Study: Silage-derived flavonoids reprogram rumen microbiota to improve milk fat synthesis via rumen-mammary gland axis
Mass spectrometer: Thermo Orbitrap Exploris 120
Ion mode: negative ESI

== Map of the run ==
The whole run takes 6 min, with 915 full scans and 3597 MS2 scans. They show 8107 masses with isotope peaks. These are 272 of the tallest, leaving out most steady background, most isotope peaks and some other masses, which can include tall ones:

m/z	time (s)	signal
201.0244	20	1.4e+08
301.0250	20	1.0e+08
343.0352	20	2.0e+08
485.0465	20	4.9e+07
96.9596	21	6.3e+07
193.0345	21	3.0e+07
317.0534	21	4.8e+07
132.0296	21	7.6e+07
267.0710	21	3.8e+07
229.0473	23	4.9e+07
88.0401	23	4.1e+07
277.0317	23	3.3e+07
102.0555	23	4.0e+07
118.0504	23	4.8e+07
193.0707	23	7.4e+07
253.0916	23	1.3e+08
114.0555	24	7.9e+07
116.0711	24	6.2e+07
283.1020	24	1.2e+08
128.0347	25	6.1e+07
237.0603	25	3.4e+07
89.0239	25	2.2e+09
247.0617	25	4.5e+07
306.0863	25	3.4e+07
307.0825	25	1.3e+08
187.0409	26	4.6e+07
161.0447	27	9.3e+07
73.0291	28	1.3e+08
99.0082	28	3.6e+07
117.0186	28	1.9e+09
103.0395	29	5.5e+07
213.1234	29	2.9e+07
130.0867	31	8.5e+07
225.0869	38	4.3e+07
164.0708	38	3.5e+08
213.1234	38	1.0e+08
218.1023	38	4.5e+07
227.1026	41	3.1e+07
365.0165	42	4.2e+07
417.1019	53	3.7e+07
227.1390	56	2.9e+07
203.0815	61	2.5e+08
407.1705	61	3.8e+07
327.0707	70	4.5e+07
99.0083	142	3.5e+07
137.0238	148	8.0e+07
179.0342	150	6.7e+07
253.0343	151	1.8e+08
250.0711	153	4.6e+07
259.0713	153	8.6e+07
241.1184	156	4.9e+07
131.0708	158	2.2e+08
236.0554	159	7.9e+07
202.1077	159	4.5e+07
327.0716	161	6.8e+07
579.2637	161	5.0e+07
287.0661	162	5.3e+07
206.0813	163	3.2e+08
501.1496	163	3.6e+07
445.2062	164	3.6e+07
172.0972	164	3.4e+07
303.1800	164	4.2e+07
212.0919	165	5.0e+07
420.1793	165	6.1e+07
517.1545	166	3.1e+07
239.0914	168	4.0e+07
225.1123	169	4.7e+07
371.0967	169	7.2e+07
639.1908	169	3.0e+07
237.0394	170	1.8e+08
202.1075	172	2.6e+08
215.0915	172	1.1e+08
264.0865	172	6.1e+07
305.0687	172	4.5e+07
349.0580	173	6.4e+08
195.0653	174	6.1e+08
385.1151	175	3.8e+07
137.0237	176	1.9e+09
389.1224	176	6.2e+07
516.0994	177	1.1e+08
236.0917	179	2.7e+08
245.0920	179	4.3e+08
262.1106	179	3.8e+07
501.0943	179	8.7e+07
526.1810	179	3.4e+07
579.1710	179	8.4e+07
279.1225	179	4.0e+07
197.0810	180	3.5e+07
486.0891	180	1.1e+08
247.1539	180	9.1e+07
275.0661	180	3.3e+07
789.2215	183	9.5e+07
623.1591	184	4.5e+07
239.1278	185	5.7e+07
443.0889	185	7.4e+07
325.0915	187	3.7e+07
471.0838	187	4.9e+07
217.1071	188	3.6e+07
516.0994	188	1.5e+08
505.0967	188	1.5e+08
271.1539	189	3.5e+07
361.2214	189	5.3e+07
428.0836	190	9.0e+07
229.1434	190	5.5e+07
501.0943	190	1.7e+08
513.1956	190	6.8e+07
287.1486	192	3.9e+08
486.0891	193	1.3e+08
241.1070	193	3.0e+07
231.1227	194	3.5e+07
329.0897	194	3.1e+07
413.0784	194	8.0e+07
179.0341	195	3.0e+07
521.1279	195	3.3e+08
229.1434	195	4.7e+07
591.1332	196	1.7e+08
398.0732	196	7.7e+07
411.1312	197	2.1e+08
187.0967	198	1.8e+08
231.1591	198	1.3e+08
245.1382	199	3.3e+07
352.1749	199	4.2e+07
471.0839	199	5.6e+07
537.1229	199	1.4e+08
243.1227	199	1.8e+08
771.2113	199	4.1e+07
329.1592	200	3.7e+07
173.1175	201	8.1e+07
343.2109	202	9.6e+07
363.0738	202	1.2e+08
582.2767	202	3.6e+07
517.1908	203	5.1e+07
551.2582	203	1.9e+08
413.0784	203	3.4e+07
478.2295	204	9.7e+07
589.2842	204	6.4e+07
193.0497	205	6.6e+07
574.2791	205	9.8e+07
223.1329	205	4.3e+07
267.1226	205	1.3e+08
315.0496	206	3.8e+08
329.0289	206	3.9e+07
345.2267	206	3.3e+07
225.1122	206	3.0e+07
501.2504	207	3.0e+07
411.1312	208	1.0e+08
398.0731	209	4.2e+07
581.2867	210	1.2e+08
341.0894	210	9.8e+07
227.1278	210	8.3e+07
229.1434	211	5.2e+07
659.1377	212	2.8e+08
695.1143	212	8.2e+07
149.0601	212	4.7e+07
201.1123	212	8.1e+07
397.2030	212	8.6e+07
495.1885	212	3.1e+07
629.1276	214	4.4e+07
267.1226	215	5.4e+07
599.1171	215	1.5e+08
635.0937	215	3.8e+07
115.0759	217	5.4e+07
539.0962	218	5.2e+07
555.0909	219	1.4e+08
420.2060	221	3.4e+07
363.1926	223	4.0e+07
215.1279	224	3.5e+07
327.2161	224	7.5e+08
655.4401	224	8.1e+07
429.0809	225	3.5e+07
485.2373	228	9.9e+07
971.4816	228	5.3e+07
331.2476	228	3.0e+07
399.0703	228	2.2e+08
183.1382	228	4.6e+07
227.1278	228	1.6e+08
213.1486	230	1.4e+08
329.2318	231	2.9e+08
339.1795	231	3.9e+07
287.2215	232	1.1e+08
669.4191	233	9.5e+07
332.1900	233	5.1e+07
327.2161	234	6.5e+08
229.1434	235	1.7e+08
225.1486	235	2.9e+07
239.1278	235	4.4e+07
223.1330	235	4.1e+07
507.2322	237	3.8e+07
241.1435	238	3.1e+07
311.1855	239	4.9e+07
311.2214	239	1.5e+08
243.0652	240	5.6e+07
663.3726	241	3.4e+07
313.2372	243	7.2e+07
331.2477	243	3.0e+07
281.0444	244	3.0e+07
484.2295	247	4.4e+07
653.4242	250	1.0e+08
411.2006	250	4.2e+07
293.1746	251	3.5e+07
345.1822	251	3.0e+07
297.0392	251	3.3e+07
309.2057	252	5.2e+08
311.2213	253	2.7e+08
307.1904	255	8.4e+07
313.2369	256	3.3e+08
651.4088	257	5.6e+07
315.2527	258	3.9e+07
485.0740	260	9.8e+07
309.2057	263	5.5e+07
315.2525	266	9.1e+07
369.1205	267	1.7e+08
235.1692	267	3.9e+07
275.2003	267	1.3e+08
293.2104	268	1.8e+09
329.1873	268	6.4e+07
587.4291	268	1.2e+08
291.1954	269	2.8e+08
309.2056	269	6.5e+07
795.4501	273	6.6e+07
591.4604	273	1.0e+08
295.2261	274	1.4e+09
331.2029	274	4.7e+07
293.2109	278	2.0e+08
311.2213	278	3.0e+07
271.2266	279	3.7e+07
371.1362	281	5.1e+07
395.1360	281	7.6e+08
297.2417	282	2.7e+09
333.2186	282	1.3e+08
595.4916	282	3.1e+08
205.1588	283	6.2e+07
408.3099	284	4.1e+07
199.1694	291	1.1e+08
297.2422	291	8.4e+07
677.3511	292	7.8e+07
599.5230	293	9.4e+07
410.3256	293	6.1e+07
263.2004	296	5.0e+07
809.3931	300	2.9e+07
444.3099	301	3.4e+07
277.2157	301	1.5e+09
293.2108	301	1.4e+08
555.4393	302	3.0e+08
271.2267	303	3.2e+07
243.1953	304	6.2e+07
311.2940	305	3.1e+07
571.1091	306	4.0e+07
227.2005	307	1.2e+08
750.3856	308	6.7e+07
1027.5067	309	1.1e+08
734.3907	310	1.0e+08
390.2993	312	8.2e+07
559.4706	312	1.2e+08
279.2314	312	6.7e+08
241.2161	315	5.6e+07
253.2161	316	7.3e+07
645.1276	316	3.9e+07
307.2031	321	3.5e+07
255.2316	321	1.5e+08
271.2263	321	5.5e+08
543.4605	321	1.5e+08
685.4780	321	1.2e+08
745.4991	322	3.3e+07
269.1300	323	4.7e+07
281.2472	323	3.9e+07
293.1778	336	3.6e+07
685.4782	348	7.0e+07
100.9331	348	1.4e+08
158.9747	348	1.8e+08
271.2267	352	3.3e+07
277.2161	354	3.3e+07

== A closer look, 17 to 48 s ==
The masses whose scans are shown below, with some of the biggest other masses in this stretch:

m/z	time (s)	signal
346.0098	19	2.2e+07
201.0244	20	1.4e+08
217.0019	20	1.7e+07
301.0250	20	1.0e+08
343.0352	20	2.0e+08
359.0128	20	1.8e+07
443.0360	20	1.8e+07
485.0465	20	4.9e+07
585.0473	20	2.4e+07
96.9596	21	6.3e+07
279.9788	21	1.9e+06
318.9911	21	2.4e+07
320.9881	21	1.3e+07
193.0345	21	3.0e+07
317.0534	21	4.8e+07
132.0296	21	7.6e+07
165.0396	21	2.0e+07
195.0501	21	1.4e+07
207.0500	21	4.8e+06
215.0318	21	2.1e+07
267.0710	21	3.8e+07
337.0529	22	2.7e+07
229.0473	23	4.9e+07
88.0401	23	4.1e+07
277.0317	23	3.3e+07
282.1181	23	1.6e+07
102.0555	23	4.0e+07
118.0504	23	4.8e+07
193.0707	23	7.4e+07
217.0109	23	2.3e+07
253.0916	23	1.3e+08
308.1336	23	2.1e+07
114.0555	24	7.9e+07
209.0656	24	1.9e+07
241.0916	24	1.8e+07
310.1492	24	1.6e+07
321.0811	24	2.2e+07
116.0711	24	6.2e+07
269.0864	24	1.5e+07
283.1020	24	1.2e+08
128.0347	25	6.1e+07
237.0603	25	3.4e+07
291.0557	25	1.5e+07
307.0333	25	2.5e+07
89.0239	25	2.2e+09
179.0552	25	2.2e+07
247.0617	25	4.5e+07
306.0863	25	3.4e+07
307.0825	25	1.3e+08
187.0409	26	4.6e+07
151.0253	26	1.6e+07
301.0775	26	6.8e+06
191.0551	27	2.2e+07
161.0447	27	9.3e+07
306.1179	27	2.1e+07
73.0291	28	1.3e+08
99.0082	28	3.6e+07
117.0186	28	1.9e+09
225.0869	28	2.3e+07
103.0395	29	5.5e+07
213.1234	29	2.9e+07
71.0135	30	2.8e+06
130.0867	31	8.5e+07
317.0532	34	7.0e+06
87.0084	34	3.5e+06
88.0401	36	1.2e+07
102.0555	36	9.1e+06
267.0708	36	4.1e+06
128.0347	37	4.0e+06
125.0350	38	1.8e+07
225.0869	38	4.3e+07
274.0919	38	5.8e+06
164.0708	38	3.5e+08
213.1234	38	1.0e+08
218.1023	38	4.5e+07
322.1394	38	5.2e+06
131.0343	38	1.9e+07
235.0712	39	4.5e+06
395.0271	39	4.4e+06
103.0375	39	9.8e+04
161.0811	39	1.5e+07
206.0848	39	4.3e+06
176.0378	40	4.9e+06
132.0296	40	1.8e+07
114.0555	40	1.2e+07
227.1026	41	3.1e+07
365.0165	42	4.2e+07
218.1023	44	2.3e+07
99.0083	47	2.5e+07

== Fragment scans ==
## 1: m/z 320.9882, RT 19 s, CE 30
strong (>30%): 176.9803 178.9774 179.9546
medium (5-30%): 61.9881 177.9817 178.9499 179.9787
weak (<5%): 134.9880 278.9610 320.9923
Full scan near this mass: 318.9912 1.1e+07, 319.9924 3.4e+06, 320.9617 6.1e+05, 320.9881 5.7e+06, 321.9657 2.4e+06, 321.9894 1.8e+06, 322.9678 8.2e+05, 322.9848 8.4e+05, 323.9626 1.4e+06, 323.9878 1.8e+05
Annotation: Likely inorganic or metal-containing ion. Confidence 0.80.

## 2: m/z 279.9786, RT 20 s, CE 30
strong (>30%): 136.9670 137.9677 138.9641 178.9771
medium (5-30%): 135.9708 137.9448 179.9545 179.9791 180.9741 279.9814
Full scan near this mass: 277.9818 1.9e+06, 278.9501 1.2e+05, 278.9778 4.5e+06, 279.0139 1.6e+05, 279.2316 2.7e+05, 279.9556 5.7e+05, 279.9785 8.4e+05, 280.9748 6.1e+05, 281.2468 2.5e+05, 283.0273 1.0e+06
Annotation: Likely inorganic or metal-containing ion. Confidence 0.80. The spectrum may be mixed.

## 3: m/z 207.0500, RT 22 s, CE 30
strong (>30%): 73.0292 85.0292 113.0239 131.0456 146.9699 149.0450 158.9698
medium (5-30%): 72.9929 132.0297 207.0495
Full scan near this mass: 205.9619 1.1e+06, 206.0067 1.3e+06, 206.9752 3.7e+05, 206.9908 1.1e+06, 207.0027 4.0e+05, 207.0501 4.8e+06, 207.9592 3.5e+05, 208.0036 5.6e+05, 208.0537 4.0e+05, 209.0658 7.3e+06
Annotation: Ion formula C7H11O7-; adduct and structure open.

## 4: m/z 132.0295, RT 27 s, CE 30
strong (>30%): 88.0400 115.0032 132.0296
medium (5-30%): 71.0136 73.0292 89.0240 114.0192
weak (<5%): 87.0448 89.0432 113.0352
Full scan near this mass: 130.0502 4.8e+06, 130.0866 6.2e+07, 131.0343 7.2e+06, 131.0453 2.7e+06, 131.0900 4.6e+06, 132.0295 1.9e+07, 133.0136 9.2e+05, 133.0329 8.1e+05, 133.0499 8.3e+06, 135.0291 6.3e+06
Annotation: Ion formula C4H6NO4-; adduct and structure open. Confidence 1.00. Class: Carboxylic acids and derivatives.
Annotated peaks:
132.0296: precursor
115.0032: C4H3O4- loss of NH3
114.0192: C4H4NO3- loss of H2O
89.0240: C3H5O3- loss of HNCO
88.0400: C3H6NO2- loss of CO2
73.0292: C3H5O2- loss of CHNO2
71.0136: C3H3O2- loss of CH3NO2

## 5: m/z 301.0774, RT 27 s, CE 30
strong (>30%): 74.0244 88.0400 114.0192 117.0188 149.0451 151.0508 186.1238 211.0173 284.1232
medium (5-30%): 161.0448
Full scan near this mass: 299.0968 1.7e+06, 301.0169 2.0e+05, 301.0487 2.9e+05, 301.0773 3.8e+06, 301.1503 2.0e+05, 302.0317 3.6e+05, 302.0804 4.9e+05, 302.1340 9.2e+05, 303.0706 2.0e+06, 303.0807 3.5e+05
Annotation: By mass alone: 161.0448 C6H9O5-, 149.0451 C5H9O5-, 117.0188 C4H5O4-, 114.0192 C4H4NO3-, 88.0400 C3H6NO2-, 74.0244 C2H4NO2-. Commonly read as 161.0448 (hexose fragment), 74.0244 (glycinate), though other structures fit. No formula scored well. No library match.

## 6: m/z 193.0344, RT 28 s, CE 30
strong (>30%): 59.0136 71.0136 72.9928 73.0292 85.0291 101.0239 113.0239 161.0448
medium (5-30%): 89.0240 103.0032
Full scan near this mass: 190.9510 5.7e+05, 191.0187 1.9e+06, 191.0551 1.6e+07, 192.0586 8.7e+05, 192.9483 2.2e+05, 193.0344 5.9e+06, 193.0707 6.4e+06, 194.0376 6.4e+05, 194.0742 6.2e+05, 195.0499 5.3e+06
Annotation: Ion formula C6H9O7-; adduct and structure open. Confidence 1.00.
Annotated peaks:
113.0239: C5H5O3- loss of CH4O4
103.0032: C3H3O4- loss of C3H6O3
101.0239: C4H5O3- loss of C2H4O4
89.0240: C3H5O3-
85.0291: C4H5O2-
73.0292: C3H5O2-
72.9928: C2HO3-
71.0136: C3H3O2-
59.0136: C2H3O2-

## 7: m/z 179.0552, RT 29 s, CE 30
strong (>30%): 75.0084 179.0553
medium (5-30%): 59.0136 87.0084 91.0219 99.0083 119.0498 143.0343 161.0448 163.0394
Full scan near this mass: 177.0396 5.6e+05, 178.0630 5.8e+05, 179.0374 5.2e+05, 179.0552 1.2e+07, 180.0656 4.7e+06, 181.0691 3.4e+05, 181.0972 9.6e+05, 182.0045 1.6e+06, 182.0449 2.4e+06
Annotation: Ion formula C6H11O6-; adduct and structure open. Confidence 1.00.
Annotated peaks:
179.0553: precursor
161.0448: C6H9O5- loss of H2O
143.0343: C6H7O4- loss of 2 H2O
99.0083: C4H3O3-
87.0084: C3H3O3- loss of C3H8O3
75.0084: C2H3O3-
59.0136: C2H3O2-

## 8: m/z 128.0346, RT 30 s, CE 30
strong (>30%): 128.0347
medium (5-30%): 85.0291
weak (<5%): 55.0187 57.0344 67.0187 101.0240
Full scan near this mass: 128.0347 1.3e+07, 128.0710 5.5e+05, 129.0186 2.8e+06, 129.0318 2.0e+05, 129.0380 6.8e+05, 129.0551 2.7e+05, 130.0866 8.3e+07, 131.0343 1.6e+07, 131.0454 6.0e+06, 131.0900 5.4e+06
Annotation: Ion formula C5H6NO3-; adduct and structure open. May be an in-source fragment. Confidence 1.00.
Annotated peaks:
128.0347: precursor
101.0240: C4H5O3- loss of HCN
85.0291: C4H5O2- loss of HNCO
67.0187: C4H3O- loss of CH3NO2
57.0344: C3H5O- loss of C2HNO2
55.0187: C3H3O- loss of C2H3NO2

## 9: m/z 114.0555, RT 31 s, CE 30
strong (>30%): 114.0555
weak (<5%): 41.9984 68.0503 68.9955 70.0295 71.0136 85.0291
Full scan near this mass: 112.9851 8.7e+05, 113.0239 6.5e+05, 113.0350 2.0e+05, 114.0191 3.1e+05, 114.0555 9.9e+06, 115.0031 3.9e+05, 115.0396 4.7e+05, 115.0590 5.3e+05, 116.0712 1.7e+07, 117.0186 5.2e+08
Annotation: Ion formula C5H8NO2-; adduct and structure open. Confidence 1.00. Class: Carboxylic acids and derivatives.
Annotated peaks:
114.0555: precursor
85.0291: C4H5O2- loss of CH3N
71.0136: C3H3O2- loss of C2H5N
70.0295: C3H4NO- loss of C2H4O
68.0503: C4H6N- loss of CH2O2
41.9984: CNO- loss of C4H8O

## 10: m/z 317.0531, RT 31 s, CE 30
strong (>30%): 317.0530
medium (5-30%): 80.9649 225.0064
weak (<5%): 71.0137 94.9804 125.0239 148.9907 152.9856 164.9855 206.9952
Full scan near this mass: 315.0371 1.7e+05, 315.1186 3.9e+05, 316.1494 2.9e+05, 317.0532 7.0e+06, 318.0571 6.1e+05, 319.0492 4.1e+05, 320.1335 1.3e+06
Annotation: Ion C9H17O10S-, likely [M-H]- of C9H18O10S; structure open. Confidence 0.98.
Ranked candidates for C9H18O10S [M-H]-:
O=S(=O)(O)CC1OC(OCC(O)CO)C(O)C(O)C1O, p=0.44
O=S(=O)(O)CC1OC(OC(CO)CO)C(O)C(O)C1O, p=0.19
not listed, p=0.37
Annotated peaks:
317.0530: precursor
225.0064: C6H9O7S- loss of C3H8O3
206.9952: C6H7O6S-
164.9855: C4H5O5S-
152.9856: C3H5O5S-
148.9907: C4H5O4S-
125.0239: C6H5O3-
94.9804: CH3O3S-
80.9649: HO3S-
71.0137: C3H3O2-

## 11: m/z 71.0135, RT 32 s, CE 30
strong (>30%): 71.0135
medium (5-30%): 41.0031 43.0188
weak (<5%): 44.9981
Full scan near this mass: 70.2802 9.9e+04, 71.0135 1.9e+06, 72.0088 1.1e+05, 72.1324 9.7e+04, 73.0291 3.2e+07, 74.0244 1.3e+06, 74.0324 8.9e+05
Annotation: Ion formula C3H3O2-; adduct and structure open. May be an in-source fragment. Confidence 0.99.
Annotated peaks:
71.0135: precursor
44.9981: CHO2- loss of C2H2
43.0188: C2H3O- loss of CO
41.0031: C2HO- loss of CH2O

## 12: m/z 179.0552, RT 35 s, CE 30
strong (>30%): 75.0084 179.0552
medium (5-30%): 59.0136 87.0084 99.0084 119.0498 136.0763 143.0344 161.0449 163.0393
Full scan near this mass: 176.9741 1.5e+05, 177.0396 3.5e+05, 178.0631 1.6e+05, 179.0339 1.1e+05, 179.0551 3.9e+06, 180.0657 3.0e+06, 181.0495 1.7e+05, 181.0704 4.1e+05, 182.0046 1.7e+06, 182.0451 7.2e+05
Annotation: Ion formula C6H11O6-; adduct and structure open. Confidence 1.00.
Annotated peaks:
179.0552: precursor
161.0449: C6H9O5- loss of H2O
143.0344: C6H7O4- loss of 2 H2O
99.0084: C4H3O3-
87.0084: C3H3O3- loss of C3H8O3
75.0084: C2H3O3-
59.0136: C2H3O2-

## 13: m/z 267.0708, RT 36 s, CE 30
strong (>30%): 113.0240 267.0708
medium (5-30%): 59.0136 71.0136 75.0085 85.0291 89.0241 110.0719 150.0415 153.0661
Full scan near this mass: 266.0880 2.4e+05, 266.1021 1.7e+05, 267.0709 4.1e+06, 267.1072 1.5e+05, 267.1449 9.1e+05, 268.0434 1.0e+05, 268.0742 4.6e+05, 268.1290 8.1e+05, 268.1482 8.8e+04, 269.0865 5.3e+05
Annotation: Ion formula C9H15O9-; adduct and structure open. Confidence 1.00.
Annotated peaks:
267.0708: precursor
113.0240: C5H5O3-
89.0241: C3H5O3-
85.0291: C4H5O2-
75.0085: C2H3O3-
71.0136: C3H3O2-
59.0136: C2H3O2-

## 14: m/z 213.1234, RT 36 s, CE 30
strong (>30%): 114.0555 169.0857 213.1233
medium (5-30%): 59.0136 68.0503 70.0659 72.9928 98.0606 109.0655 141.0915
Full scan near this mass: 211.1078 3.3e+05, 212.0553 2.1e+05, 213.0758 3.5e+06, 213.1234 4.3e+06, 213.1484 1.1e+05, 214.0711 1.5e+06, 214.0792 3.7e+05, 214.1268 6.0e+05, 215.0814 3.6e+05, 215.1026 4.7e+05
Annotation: Ion C10H17N2O3-, likely [M-H]- of C10H18N2O3; structure open. Confidence 1.00. Class: Carboxylic acids and derivatives.
Annotated peaks:
213.1233: precursor
169.0857: C9H13O3- loss of CH4N2
141.0915: C8H13O2- loss of C2H4N2O
114.0555: C5H8NO2- loss of C5H9NO
109.0655: C7H9O-
98.0606: C5H8NO-
72.9928: C2HO3-
70.0659: C4H8N-
68.0503: C4H6N-
59.0136: C2H3O2-

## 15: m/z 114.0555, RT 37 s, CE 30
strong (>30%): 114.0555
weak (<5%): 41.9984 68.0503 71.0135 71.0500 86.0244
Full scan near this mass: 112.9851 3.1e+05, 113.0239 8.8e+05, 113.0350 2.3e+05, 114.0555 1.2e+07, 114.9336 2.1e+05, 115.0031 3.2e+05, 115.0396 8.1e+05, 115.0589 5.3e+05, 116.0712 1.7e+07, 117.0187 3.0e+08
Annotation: Ion formula C5H8NO2-; adduct and structure open. Confidence 1.00.
Annotated peaks:
114.0555: precursor
86.0244: C3H4NO2- loss of C2H4
71.0500: C4H7O- loss of HNCO
71.0135: C3H3O2- loss of C2H5N
68.0503: C4H6N- loss of CH2O2
41.9984: CNO- loss of C4H8O

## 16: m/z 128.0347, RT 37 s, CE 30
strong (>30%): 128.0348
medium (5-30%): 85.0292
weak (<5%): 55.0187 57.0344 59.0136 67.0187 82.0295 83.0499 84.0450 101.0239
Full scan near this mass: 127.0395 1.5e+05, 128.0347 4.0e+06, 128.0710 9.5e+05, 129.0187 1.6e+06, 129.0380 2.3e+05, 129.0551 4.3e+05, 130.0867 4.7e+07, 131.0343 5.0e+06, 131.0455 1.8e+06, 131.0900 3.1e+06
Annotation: Ion formula C5H6NO3-; adduct and structure open. Confidence 1.00.
Annotated peaks:
128.0348: precursor
101.0239: C4H5O3- loss of HCN
85.0292: C4H5O2- loss of HNCO
84.0450: C4H6NO- loss of CO2
82.0295: C4H4NO- loss of CH2O2
67.0187: C4H3O- loss of CH3NO2
59.0136: C2H3O2- loss of C3H3NO
57.0344: C3H5O- loss of C2HNO2
55.0187: C3H3O- loss of C2H3NO2

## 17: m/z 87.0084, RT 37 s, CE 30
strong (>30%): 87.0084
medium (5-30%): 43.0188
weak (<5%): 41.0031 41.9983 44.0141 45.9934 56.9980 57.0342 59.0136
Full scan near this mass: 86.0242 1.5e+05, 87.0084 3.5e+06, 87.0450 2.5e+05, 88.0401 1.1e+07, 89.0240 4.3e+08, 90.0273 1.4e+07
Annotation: Ion formula C3H3O3-; adduct and structure open. Confidence 1.00.
Annotated peaks:
87.0084: precursor
59.0136: C2H3O2- loss of CO
56.9980: C2HO2- loss of CH2O
43.0188: C2H3O- loss of CO2
41.0031: C2HO- loss of CH2O2

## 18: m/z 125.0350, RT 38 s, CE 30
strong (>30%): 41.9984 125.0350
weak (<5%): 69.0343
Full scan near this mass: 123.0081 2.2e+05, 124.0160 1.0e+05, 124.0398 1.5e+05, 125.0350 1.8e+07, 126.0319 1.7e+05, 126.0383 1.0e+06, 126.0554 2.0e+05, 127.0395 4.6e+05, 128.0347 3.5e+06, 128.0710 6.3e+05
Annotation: Ion C5H5N2O2-, likely [M-H]- of C5H6N2O2; structure open. This scan alone may not settle the call. Confidence 0.91.
Ranked candidates for C5H6N2O2 [M-H]-:
Thymine, Cc1cnc(O)nc1O, p=0.27
6-methyl-1H-pyrimidine-2,4-dione, Cc1cc(=O)[nH]c(=O)[nH]1, p=0.11
4-ethenyl-5-hydroxy-1,3-dihydroimidazol-2-one, C=Cc1[nH]c(=O)[nH]c1O, p=0.06
not listed, p=0.56
Annotated peaks:
125.0350: precursor
41.9984: CNO- loss of C4H5NO

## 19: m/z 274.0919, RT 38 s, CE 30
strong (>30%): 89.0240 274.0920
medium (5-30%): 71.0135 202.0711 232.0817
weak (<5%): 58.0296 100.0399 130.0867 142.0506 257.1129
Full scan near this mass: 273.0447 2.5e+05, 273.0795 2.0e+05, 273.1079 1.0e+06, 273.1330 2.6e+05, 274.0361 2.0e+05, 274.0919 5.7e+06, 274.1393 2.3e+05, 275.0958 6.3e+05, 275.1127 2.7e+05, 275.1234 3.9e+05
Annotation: Ion C11H16NO7-, likely [M-H]- of C11H17NO7; structure open. Confidence 0.96.
Ranked candidates for C11H17NO7 [M-H]-:
CC(O)=NC1C2OCC(O2)C(O)C1OC(C)C(=O)O, p=0.43
CC(=O)NC1C2COC(O2)C(O)C1OC(C)C(=O)O, p=0.06
not listed, p=0.51
Annotated peaks:
274.0920: precursor
232.0817: C9H14NO6- loss of C2H2O
202.0711: C8H12NO5- loss of C3H4O2
142.0506: C6H8NO3-
130.0867: C6H12NO2-
100.0399: C4H6NO2-
89.0240: C3H5O3-
71.0135: C3H3O2-
58.0296: C2H4NO-

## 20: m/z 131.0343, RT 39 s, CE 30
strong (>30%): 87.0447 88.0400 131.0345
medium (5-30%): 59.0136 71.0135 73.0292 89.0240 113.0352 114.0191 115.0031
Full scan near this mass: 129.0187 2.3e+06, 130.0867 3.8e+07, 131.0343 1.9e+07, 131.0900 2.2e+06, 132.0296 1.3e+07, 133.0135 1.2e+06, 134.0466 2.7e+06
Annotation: Ion formula C5H7O4-; adduct and structure open. Confidence 1.00.
Annotated peaks:
131.0345: precursor
115.0031: C4H3O4- loss of CH4
89.0240: C3H5O3- loss of C2H2O
87.0447: C4H7O2- loss of CO2
73.0292: C3H5O2- loss of C2H2O2
71.0135: C3H3O2- loss of C2H4O2
59.0136: C2H3O2- loss of C3H4O2

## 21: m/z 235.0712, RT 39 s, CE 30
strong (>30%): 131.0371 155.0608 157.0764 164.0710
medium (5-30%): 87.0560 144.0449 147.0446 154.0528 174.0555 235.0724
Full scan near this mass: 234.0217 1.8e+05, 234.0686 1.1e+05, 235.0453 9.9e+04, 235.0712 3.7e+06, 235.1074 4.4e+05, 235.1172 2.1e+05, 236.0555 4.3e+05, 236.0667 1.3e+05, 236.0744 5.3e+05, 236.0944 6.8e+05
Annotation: Ion C11H11N2O4-, likely [M-H]- of C11H12N2O4; structure open. Confidence 0.76.
Annotated peaks:
235.0724: precursor
174.0555: C10H8NO2- loss of CH3NO2
164.0710: C9H10NO2- loss of C2HNO2
157.0764: C10H9N2- loss of CH2O4
155.0608: C10H7N2- loss of CH4O4
154.0528: C10H6N2-•
147.0446: C9H7O2- loss of C2H4N2O2
144.0449: C9H6NO- loss of C2H5NO3
131.0371: C8H5NO-•
87.0560: C3H7N2O-

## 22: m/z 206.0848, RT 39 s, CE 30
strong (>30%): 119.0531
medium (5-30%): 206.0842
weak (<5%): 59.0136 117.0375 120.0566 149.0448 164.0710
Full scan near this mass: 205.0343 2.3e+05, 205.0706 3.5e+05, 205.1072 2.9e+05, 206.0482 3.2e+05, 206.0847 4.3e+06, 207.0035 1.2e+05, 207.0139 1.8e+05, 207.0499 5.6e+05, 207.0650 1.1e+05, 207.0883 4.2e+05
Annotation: Ion C8H16NO3S-, likely [M-H]- of C8H17NO3S; structure open. Confidence 0.95. Class: Carboxylic acids and derivatives.
Ranked candidates for C8H17NO3S [M-H]-:
2-amino-3-(5-hydroxypentylsulfanyl)propanoic acid, NC(CSCCCCCO)C(=O)O, p=0.06
Felinine, CC(C)(CCO)SCC(N)C(=O)O, p=0.05
not listed, p=0.89
Annotated peaks:
206.0842: precursor
119.0531: C5H11OS- loss of C3H5NO2

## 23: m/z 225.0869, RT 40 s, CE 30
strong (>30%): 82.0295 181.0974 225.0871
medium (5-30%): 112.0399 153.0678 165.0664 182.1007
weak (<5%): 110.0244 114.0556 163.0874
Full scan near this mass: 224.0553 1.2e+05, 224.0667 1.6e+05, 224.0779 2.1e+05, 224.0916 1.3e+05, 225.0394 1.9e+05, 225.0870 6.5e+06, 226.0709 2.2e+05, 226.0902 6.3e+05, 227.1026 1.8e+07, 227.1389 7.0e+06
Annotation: Ion formula C10H13N2O4-; adduct and structure open. Confidence 1.00. Class: Carboxylic acids and derivatives.
Annotated peaks:
225.0871: precursor
181.0974: C9H13N2O2- loss of CO2
165.0664: C8H9N2O2- loss of C2H4O2
112.0399: C5H6NO2-
110.0244: C5H4NO2-
82.0295: C4H4NO-

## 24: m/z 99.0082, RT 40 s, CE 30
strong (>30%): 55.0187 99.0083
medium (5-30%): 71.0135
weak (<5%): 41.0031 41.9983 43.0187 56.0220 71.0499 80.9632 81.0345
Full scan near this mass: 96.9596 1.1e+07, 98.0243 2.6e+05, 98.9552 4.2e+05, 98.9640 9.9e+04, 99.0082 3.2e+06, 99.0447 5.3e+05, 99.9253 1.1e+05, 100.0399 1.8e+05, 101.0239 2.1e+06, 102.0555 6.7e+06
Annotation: Ion formula C4H3O3-; adduct and structure open. May be an in-source fragment. Confidence 1.00.
Annotated peaks:
99.0083: precursor
71.0135: C3H3O2- loss of CO
55.0187: C3H3O- loss of CO2

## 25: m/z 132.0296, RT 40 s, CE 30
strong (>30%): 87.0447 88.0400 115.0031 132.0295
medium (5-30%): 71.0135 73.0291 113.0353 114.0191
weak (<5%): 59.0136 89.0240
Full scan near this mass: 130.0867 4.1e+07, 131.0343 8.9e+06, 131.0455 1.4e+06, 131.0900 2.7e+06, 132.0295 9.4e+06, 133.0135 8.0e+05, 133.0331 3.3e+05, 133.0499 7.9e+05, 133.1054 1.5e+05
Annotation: Best structure, with high confidence: Aspartic acid, NC(CC(=O)O)C(=O)O (C4H7NO4, [M-H]-). Confidence 0.94. Class: Carboxylic acids and derivatives.
Ranked candidates for C4H7NO4 [M-H]-:
Aspartic acid, NC(CC(=O)O)C(=O)O, p=0.94
not listed, p=0.06
Annotated peaks:
132.0295: precursor
115.0031: C4H3O4- loss of NH3
114.0191: C4H4NO3- loss of H2O
88.0400: C3H6NO2- loss of CO2
73.0291: C3H5O2- loss of CHNO2
71.0135: C3H3O2- loss of CH3NO2

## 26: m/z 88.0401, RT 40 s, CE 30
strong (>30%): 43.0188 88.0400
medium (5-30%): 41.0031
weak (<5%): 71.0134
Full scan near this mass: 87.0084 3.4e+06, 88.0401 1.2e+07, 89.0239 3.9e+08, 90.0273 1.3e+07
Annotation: Ion formula C3H6NO2-; adduct and structure open. May be an in-source fragment. Confidence 1.00.
Annotated peaks:
88.0400: precursor
71.0134: C3H3O2- loss of NH3
43.0188: C2H3O- loss of CH3NO
41.0031: C2HO- loss of CH5NO

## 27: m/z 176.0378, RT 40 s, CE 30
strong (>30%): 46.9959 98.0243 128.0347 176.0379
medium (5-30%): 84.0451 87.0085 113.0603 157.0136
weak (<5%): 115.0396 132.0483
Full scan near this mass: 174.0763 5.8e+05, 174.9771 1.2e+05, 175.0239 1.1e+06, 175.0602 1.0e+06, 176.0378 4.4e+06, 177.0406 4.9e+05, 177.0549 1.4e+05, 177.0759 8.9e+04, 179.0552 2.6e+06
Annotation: [M-H]- of N-formyl-l-methionine (C6H11NO3S); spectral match. O=C(O)C(CCSC)NC=O. Compound class: Organic acids and derivatives > Carboxylic acids and derivatives.
Annotated peaks:
176.0379: precursor
132.0483: C5H10NOS- loss of CO2
128.0347: C5H6NO3- loss of CH4S
98.0243: C4H4NO2- loss of C2H6OS
84.0451: C4H6NO- loss of C2H4O2S
46.9959: CH3S-

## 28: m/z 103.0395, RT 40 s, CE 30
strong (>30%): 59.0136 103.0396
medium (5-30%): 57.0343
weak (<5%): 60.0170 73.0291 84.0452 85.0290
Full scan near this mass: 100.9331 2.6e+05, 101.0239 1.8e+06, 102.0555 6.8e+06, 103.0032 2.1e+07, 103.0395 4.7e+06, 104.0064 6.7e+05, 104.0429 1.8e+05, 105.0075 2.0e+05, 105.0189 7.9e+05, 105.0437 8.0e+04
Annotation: Ion formula C4H7O3-; adduct and structure open. Confidence 1.00.
Annotated peaks:
103.0396: precursor
59.0136: C2H3O2- loss of C2H4O
57.0343: C3H5O- loss of CH2O2

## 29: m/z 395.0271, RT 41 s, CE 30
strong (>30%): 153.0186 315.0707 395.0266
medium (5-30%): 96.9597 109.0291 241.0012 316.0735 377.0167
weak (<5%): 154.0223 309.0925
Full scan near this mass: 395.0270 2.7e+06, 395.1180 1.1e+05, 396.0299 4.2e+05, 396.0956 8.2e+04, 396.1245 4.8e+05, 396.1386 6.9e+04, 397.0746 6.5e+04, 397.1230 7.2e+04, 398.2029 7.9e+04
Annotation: Ion formula C13H15O12S-; adduct and structure open. Confidence 1.00.
Annotated peaks:
395.0266: precursor
377.0167: C13H13O11S- loss of H2O
315.0707: C13H15O9- loss of SO3
241.0012: C6H9O8S-
153.0186: C7H5O4-
109.0291: C6H5O2-
96.9597: HO4S-

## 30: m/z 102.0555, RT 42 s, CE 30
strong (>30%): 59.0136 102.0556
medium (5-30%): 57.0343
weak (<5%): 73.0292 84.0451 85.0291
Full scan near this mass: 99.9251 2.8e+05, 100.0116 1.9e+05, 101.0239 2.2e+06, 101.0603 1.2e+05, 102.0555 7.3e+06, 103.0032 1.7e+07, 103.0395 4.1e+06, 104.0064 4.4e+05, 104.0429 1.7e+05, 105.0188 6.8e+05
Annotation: Ion formula C4H8NO2-; adduct and structure open. Confidence 1.00.
Annotated peaks:
102.0556: precursor
84.0451: C4H6NO- loss of H2O
73.0292: C3H5O2- loss of CH3N
59.0136: C2H3O2- loss of C2H5N
57.0343: C3H5O- loss of CH3NO

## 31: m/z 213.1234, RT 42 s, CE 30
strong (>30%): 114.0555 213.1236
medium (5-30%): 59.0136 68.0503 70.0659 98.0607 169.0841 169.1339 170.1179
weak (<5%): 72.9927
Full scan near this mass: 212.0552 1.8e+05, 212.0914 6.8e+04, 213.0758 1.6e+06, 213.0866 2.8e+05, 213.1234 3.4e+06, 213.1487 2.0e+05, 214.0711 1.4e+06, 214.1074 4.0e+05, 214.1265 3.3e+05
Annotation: Ion C10H17N2O3-, likely [M-H]- of C10H18N2O3; structure open. Confidence 1.00. Class: Carboxylic acids and derivatives.
Annotated peaks:
213.1236: precursor
170.1179: C9H16NO2- loss of HNCO
169.1339: C9H17N2O- loss of CO2
114.0555: C5H8NO2- loss of C5H9NO
98.0607: C5H8NO-
72.9927: C2HO3-
70.0659: C4H8N-
68.0503: C4H6N-
59.0136: C2H3O2-

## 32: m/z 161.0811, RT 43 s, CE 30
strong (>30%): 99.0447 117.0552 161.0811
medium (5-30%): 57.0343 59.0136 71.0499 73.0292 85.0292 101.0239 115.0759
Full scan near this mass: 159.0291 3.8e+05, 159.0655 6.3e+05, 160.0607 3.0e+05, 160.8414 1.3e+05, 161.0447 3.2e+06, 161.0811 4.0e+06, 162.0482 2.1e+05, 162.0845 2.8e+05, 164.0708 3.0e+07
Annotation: Ion formula C7H13O4-; adduct and structure open. Confidence 0.98.
Annotated peaks:
161.0811: precursor
117.0552: C5H9O3- loss of C2H4O
115.0759: C6H11O2- loss of CH2O2
101.0239: C4H5O3- loss of C3H8O
99.0447: C5H7O2- loss of C2H6O2
85.0292: C4H5O2- loss of C3H8O2
73.0292: C3H5O2- loss of C4H8O2
71.0499: C4H7O- loss of C3H6O3
59.0136: C2H3O2-
57.0343: C3H5O-

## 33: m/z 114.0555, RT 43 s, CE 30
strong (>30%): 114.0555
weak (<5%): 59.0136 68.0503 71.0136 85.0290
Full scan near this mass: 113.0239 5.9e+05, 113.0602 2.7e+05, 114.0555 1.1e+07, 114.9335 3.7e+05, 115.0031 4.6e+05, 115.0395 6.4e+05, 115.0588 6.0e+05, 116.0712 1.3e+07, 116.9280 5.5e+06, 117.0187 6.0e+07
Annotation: Ion formula C5H8NO2-; adduct and structure open. Confidence 1.00.
Annotated peaks:
114.0555: precursor
85.0290: C4H5O2- loss of CH3N
71.0136: C3H3O2- loss of C2H5N
68.0503: C4H6N- loss of CH2O2
59.0136: C2H3O2- loss of C3H5N

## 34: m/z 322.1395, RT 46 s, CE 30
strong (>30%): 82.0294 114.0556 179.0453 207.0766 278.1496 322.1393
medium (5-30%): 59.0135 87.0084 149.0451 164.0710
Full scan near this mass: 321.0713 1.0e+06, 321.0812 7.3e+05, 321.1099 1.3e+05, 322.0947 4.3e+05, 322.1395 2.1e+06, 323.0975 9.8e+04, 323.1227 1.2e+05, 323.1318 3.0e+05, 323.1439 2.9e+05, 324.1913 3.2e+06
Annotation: Ion formula C15H20N3O5-; adduct and structure open. Confidence 0.98.
Annotated peaks:
322.1393: precursor
278.1496: C14H20N3O3- loss of CO2
207.0766: C10H11N2O3-
179.0453: C8H7N2O3-
164.0710: C9H10NO2-
149.0451: C5H9O5-
114.0556: C5H8NO2-
87.0084: C3H3O3-
82.0294: C4H4NO-
59.0135: C2H3O2-

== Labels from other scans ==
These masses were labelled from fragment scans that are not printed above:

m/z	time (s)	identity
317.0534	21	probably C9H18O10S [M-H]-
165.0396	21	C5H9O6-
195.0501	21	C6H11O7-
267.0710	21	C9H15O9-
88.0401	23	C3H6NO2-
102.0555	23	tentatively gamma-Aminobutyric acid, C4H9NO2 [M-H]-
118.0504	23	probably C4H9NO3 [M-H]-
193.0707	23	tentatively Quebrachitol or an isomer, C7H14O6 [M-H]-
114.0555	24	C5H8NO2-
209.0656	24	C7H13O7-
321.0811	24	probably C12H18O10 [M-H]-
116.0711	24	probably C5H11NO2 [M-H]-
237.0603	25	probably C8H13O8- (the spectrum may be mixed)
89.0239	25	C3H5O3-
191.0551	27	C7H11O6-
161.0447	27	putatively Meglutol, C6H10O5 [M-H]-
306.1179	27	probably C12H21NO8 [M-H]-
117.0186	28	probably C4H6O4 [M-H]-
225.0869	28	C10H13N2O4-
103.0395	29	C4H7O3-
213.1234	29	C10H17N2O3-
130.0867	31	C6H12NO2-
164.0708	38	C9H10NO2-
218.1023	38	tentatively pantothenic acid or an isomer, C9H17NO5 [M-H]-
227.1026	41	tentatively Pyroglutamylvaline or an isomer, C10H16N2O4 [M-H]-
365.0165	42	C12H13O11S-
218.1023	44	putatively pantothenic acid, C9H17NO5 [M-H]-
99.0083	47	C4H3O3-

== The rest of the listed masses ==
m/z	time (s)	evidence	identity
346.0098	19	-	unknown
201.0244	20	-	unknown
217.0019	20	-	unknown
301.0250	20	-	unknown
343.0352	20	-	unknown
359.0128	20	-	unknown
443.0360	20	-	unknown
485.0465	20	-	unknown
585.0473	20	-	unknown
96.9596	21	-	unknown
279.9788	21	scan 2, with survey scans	probably an isotope peak of 276.9808
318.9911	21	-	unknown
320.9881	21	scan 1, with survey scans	probably an isotope peak of 318.9911
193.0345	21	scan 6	C6H9O7-
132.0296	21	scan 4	C4H6NO4-
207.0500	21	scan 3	probably C7H11O7-
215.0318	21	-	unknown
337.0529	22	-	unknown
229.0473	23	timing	probably [M+Cl]- of the molecule that gives 193.0707 (tentatively Quebrachitol or an isomer)
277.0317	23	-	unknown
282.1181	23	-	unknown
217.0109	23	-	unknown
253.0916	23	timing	probably [M+CH3COO]- of the molecule that gives 193.0707 (tentatively Quebrachitol or an isomer)
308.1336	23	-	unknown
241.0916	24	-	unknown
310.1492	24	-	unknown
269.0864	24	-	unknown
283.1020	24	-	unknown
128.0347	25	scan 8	C5H6NO3-
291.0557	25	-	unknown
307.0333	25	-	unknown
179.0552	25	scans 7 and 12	C6H11O6-
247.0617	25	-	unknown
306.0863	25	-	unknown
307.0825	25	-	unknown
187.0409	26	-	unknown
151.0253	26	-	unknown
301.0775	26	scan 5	unknown
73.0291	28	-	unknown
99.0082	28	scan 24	C4H3O3-
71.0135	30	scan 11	C3H3O2-
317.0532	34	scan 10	probably C9H18O10S [M-H]-
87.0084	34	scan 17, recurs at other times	C3H3O3- (perhaps background, or a peak's tail)
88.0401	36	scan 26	C3H6NO2-
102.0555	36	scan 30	C4H8NO2-
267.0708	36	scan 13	C9H15O9-
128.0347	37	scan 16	C5H6NO3-
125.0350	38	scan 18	probably C5H6N2O2 [M-H]-
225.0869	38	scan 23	C10H13N2O4-
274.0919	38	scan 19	probably C11H17NO7 [M-H]-
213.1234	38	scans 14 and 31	probably C10H18N2O3 [M-H]-
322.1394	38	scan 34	C15H20N3O5-
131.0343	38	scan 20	C5H7O4-
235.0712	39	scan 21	probably C11H12N2O4 [M-H]-
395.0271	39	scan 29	C13H15O12S-
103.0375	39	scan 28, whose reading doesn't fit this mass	unknown
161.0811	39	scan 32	C7H13O4-
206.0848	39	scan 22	probably C8H17NO3S [M-H]-
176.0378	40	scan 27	putatively N-formyl-l-methionine, C6H11NO3S [M-H]-
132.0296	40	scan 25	Aspartic acid, C4H7NO4 [M-H]-
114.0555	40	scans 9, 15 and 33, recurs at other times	C5H8NO2- (perhaps background, or a peak's tail)

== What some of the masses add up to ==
- At 23 s, 3 masses probably come from one molecule, tentatively Quebrachitol or an isomer (C7H14O6): 193.0707 [M-H]-, 253.0916 [M+CH3COO]- and 229.0473 [M+Cl]-.